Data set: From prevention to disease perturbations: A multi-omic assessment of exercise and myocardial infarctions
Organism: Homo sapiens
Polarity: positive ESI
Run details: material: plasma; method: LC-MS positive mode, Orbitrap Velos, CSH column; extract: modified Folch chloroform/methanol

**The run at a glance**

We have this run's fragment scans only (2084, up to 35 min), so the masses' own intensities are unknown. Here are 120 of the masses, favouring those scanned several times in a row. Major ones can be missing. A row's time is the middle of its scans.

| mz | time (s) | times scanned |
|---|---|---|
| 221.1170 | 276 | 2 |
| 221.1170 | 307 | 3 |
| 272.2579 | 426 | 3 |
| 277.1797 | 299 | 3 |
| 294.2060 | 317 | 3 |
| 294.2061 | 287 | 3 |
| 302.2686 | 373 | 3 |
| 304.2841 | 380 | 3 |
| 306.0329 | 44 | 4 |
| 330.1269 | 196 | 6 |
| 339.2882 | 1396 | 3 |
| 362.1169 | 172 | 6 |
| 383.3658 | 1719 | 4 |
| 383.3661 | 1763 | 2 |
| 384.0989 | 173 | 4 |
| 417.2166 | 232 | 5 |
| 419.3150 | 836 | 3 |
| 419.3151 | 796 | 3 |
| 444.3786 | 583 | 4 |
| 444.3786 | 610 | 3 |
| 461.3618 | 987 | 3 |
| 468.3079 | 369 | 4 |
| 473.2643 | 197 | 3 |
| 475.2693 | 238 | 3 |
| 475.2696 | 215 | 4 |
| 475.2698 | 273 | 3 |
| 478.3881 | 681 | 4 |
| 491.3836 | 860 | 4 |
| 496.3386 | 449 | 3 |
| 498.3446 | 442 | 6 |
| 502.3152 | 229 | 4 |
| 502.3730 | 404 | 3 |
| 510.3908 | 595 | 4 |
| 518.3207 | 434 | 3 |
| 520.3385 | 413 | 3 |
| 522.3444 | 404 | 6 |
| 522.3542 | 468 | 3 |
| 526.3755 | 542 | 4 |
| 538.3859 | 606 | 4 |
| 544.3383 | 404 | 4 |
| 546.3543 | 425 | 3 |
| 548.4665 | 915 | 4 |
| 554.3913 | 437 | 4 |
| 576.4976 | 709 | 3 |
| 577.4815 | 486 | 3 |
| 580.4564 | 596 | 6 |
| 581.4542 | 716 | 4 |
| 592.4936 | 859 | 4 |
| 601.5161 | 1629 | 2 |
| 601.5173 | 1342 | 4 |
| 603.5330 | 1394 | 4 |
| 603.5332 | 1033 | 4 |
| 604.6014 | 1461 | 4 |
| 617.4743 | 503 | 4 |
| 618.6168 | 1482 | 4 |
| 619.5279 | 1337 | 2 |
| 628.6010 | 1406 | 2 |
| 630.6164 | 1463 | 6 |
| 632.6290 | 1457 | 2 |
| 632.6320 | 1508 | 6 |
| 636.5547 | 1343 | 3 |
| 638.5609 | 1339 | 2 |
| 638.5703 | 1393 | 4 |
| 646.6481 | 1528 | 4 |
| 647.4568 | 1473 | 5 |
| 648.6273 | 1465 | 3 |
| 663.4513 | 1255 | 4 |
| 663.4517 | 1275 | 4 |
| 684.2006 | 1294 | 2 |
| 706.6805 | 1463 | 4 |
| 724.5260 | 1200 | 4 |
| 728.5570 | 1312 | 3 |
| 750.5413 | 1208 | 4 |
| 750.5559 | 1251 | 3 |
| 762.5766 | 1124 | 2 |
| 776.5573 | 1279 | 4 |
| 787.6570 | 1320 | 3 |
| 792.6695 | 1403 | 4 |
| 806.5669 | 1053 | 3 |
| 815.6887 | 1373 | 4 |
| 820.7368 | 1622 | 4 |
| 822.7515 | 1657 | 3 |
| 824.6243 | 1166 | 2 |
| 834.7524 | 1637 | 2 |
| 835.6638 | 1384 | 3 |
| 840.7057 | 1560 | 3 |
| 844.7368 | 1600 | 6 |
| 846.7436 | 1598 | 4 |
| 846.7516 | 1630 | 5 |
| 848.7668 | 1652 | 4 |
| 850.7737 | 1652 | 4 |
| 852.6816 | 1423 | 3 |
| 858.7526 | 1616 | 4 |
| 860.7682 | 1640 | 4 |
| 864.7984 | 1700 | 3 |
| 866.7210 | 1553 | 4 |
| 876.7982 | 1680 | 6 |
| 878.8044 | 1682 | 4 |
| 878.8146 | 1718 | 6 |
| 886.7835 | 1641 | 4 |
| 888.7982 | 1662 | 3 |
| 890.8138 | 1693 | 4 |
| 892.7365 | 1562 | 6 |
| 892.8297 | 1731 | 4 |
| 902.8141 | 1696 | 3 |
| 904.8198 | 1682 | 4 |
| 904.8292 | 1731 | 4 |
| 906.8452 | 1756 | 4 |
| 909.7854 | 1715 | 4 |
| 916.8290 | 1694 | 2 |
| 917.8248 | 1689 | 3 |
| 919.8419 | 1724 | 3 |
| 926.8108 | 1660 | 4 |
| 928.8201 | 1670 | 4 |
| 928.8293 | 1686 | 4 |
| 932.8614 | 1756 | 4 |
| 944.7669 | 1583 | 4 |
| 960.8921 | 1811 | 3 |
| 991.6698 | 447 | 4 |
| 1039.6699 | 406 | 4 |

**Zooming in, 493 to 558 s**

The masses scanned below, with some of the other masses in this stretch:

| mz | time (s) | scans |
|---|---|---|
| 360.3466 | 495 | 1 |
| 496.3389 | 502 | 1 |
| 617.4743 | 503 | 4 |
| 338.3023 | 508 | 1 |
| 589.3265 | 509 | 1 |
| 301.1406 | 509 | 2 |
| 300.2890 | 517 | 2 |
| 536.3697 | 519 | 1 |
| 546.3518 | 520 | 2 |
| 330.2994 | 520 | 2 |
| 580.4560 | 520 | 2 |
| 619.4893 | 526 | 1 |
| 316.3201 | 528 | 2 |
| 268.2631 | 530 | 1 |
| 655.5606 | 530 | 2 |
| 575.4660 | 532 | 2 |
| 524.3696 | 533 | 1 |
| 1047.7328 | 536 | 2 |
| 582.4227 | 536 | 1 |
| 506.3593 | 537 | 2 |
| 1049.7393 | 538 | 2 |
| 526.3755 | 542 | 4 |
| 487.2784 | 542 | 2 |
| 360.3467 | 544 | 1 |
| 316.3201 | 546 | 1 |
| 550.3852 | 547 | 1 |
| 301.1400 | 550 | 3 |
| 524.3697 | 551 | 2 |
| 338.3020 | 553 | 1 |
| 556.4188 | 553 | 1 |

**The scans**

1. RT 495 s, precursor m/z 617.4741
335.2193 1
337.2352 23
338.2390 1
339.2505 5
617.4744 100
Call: Best ion formula, uncertain: C36H66NaO6+. Confidence 0.68.
Peak assignments:
  617.4744 = precursor
  339.2505 = C18H36NaO4+
  337.2352 = C18H34NaO4+
  335.2193 = C18H32NaO4+

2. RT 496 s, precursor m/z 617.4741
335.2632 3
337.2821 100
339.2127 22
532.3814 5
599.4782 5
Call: Best ion formula, uncertain: C36H66NaO6+. This scan alone may not settle the call.

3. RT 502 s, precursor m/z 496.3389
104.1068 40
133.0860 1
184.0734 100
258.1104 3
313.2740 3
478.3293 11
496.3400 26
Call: LPC 16:0, C24H50NO7P, [M+H]+; lysophosphatidylcholine by its class-specific fragments.
Peak assignments:
  496.3400 = precursor
  478.3293 = C24H49NO6P+
  184.0734 = C5H15NO4P+
  104.1068 = C5H14NO+

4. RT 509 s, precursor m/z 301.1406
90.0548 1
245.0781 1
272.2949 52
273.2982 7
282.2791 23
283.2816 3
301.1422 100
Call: The ion is C16H22NaO4+. Another ion of the same compound would help confirm this.

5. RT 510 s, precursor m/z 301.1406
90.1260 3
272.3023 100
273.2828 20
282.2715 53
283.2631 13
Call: The ion is C16H22NaO4+. Another ion of the same compound would help confirm this. Some main peaks are unassigned, so the spectrum may be mixed.

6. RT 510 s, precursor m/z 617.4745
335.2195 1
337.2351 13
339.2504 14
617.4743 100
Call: Best ion formula, uncertain: C36H66NaO6+. Confidence 0.68.
Peak assignments:
  617.4743 = precursor
  339.2504 = C18H36NaO4+
  337.2351 = C18H34NaO4+
  335.2195 = C18H32NaO4+

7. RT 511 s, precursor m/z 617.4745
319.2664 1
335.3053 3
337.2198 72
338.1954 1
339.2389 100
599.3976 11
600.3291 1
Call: Best ion formula, uncertain: C36H66NaO6+. This scan alone may not settle the call.

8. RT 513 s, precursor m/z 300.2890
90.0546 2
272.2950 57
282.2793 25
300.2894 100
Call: Ion C18H38NO2+, likely [M+H]+ of C18H37NO2; structure open. Confidence 0.77.
Peak assignments:
  300.2894 = precursor
  282.2793 = C18H36NO+
  272.2950 = C17H38NO+
  90.0546 = C3H8NO2+

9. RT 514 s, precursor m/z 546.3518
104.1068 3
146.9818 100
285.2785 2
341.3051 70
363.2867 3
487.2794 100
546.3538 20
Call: Likely the lipid LPC 18:0 (C26H54NO7P, [M+Na]+). Confidence 0.74.
Peak assignments:
  546.3538 = precursor
  487.2794 = C23H45NaO7P+
  341.3051 = C21H41O3+
  146.9818 = C2H5NaO4P+

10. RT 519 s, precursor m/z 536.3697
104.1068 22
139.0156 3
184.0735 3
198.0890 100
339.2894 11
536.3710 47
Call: Likely the lipid LPC 19:1 or its isomer PC O-19:1 (C27H54NO7P, [M+H]+). Confidence 0.83.
Peak assignments:
  536.3710 = precursor
  339.2894 = C21H39O3+
  198.0890 = C6H17NO4P+
  104.1068 = C5H14NO+

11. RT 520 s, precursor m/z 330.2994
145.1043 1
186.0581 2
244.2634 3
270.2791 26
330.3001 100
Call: The ion is C19H40NO3+. Confidence 0.99.
Candidates, with the chance of each:
  11% 3-oxo-nonadecanoic acid, CCCCCCCCCCCCCCCCC(=O)CC(=O)O as [M+NH4]+
  7% 3-(3-dodecoxypropylamino)butanoic acid, CCCCCCCCCCCCOCCCNC(C)CC(=O)O as [M+H]+
  82% none of these
Peak assignments:
  330.3001 = precursor
  270.2791 = C17H36NO+
  244.2634 = C15H34NO+

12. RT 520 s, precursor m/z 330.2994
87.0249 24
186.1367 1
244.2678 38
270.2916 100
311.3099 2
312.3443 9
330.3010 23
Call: Best ion formula, uncertain: C19H40NO3+. This scan alone may not settle the call. Confidence 0.77.

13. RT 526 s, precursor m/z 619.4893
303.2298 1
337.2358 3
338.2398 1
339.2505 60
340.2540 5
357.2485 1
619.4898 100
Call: Best ion formula, uncertain: C36H68NaO6+. Confidence 0.61.
Peak assignments:
  619.4898 = precursor
  339.2505 = C18H36NaO4+

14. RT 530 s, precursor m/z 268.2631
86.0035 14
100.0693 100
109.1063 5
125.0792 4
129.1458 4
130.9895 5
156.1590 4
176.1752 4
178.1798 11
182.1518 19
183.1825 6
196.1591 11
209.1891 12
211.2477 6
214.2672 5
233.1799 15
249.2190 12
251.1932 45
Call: Best ion formula, uncertain: C17H34NO+. This scan alone may not settle the call. Some main peaks are unassigned, so the spectrum may be mixed.

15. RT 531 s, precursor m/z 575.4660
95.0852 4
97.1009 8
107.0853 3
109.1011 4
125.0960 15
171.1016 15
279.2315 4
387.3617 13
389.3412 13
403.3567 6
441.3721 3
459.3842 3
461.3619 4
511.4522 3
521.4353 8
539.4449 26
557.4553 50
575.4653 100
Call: The ion is C36H63O5+. Confidence 0.96.
Peak assignments:
  575.4653 = precursor
  557.4553 = C36H61O4+
  539.4449 = C36H59O3+
  521.4353 = C36H57O2+
  511.4522 = C35H59O2+
  461.3619 = C29H49O4+
  459.3842 = C30H51O3+
  441.3721 = C30H49O2+
  403.3567 = C27H47O2+
  389.3412 = C26H45O2+
  387.3617 = C27H47O+
  279.2315 = C18H31O2+
  171.1016 = C9H15O3+
  125.0960 = C8H13O+
  109.1011 = C8H13+
  107.0853 = C8H11+
  97.1009 = C7H13+
  95.0852 = C7H11+

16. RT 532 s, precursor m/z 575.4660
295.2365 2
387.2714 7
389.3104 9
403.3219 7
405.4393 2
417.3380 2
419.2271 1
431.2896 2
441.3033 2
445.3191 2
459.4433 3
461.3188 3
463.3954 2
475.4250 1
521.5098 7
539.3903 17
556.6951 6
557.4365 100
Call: The ion is C36H63O5+. This scan alone may not settle the call. Some main peaks are unassigned, so the spectrum may be mixed.

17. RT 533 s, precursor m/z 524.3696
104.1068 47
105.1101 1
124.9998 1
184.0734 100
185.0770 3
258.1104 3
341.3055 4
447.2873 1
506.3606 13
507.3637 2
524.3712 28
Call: Lipid: LPC 18:0 (C26H54NO7P, [M+H]+).
Peak assignments:
  524.3712 = precursor
  506.3606 = C26H53NO6P+
  184.0734 = C5H15NO4P+
  104.1068 = C5H14NO+

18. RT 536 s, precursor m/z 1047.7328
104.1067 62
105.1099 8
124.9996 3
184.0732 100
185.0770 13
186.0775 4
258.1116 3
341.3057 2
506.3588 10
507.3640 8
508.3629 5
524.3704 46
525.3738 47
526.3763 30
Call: Comes out with scan 17, and the two masses fit one molecule, C26H54NO7P, as [M+H]+ there and [2M+H]+ here. So this ion is probably C52H109N2O14P2+.
Peak assignments:
  508.3629 = C29H50NO6+
  506.3588 = C26H53NO6P+
  184.0732 = C5H15NO4P+
  104.1067 = C5H14NO+

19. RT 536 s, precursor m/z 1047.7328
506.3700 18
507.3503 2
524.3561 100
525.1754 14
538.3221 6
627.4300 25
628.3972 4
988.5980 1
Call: Comes out with scan 17, and together they fit one molecule, C26H54NO7P, as [M+H]+ there and [2M+H]+ here. That would make the ion C52H109N2O14P2+.

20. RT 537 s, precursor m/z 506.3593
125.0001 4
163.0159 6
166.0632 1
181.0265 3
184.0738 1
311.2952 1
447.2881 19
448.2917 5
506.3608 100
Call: Lipid LPC O-18:2 (C26H52NO6P, [M+H]+), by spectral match. (ether lysophosphatidylcholine).
Peak assignments:
  506.3608 = precursor
  447.2881 = C23H44O6P+
  184.0738 = C5H15NO4P+
  181.0265 = C5H10O5P+
  163.0159 = C5H8O4P+
  125.0001 = C2H6O4P+

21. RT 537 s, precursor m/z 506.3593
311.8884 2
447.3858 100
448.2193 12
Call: The ion is C26H53NO6P+. This scan alone may not settle the call. Some main peaks are unassigned, so the spectrum may be mixed.

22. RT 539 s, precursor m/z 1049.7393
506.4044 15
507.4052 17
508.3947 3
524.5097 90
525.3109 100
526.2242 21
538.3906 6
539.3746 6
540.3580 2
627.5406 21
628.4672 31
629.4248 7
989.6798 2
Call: Best ion formula, uncertain: C52H109N2O14P2+. The selected precursor is its M+2 isotope peak.

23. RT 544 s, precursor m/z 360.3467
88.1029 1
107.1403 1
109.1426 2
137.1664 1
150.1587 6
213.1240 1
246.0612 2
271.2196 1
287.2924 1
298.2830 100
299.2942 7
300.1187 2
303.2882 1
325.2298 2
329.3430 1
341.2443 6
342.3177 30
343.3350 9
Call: Best ion formula, uncertain: C21H46NO3+. Some main peaks are unassigned, so the spectrum may be mixed.

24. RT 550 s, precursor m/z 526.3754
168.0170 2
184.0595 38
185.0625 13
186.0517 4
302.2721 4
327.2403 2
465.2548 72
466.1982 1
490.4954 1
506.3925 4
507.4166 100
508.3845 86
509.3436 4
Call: Best ion formula, uncertain: C26H55NO7P+. The selected precursor is its M+2 isotope peak.

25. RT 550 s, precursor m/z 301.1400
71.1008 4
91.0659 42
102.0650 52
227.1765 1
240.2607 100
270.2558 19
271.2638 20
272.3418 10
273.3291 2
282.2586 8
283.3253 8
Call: Best ion formula, uncertain: C16H22NaO4+. This scan alone may not settle the call. Some main peaks are unassigned, so the spectrum may be mixed.

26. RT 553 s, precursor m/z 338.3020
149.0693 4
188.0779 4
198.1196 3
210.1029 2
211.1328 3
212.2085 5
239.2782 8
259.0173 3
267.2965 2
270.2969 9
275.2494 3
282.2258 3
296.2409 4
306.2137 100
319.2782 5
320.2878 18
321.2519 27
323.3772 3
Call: Best ion formula, uncertain: C19H41NNaO2+. Another ion of the same compound would help confirm this.

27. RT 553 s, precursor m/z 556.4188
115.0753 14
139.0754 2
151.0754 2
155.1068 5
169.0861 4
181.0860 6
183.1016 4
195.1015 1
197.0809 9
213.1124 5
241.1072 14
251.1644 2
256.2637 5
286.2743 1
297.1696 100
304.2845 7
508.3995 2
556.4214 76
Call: Best ion formula, uncertain: C31H58NO7+. Confidence 0.64.
Peak assignments:
  556.4214 = precursor
  304.2845 = C17H38NO3+
  297.1696 = C16H25O5+
  256.2637 = C16H34NO+
  241.1072 = C12H17O5+
  213.1124 = C11H17O4+
  197.0809 = C10H13O4+
  181.0860 = C10H13O3+
  169.0861 = C9H13O3+
  155.1068 = C9H15O2+
  115.0753 = C6H11O2+

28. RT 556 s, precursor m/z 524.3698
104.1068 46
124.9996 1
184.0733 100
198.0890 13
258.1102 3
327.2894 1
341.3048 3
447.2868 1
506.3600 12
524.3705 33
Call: Level 3: LPC 18:0 | C26H54NO7P | [M+H]+.
Peak assignments:
  524.3705 = precursor
  506.3600 = C26H53NO6P+
  198.0890 = C6H17NO4P+
  184.0733 = C5H15NO4P+
  104.1068 = C5H14NO+

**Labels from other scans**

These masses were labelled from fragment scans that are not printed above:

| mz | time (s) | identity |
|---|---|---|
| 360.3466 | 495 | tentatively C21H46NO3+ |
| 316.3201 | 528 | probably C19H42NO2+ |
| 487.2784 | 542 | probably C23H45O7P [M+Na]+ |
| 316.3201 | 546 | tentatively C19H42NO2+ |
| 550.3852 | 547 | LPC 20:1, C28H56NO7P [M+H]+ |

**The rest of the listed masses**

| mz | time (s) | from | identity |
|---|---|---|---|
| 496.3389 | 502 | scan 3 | LPC 16:0, C24H50NO7P [M+H]+ |
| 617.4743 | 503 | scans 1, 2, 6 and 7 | tentatively C36H66NaO6+ |
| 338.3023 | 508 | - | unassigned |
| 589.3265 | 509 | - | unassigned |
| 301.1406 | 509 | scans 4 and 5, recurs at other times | probably C16H22NaO4+ (perhaps background, or a peak's tail) |
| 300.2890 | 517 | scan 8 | probably C18H37NO2 [M+H]+ |
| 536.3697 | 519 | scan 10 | likely LPC 19:1 or its isomer PC O-19:1, C27H54NO7P [M+H]+ |
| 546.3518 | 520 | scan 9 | likely LPC 18:0, C26H54NO7P [M+Na]+ |
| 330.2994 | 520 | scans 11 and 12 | C19H40NO3+ |
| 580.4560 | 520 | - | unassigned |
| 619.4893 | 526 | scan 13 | tentatively C36H68NaO6+ |
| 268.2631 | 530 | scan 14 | tentatively C17H34NO+ (the spectrum may be mixed) |
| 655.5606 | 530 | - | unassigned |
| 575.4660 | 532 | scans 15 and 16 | C36H63O5+ |
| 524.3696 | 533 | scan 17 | LPC 18:0, C26H54NO7P [M+H]+ |
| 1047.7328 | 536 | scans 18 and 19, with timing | probably [2M+H]+ of the molecule that gives 524.3696 (LPC 18:0) |
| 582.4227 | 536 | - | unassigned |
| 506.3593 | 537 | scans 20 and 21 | putatively LPC O-18:2, C26H52NO6P [M+H]+ |
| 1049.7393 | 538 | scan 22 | perhaps an isotope peak of C52H109N2O14P2+ |
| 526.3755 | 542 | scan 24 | perhaps an isotope peak of C26H55NO7P+ |
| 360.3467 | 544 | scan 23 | tentatively C21H46NO3+ (the spectrum may be mixed) |
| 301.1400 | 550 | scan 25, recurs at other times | tentatively C16H22NaO4+ (the spectrum may be mixed) (perhaps background, or a peak's tail) |
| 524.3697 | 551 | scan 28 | LPC 18:0, C26H54NO7P [M+H]+ |
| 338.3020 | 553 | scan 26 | tentatively C19H41NNaO2+ |
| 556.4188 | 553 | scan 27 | tentatively C31H58NO7+ |

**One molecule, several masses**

- At 533 s, 2 masses probably come from one molecule, LPC 18:0 (C26H54NO7P): 524.3696 [M+H]+ and 1047.7328 [2M+H]+.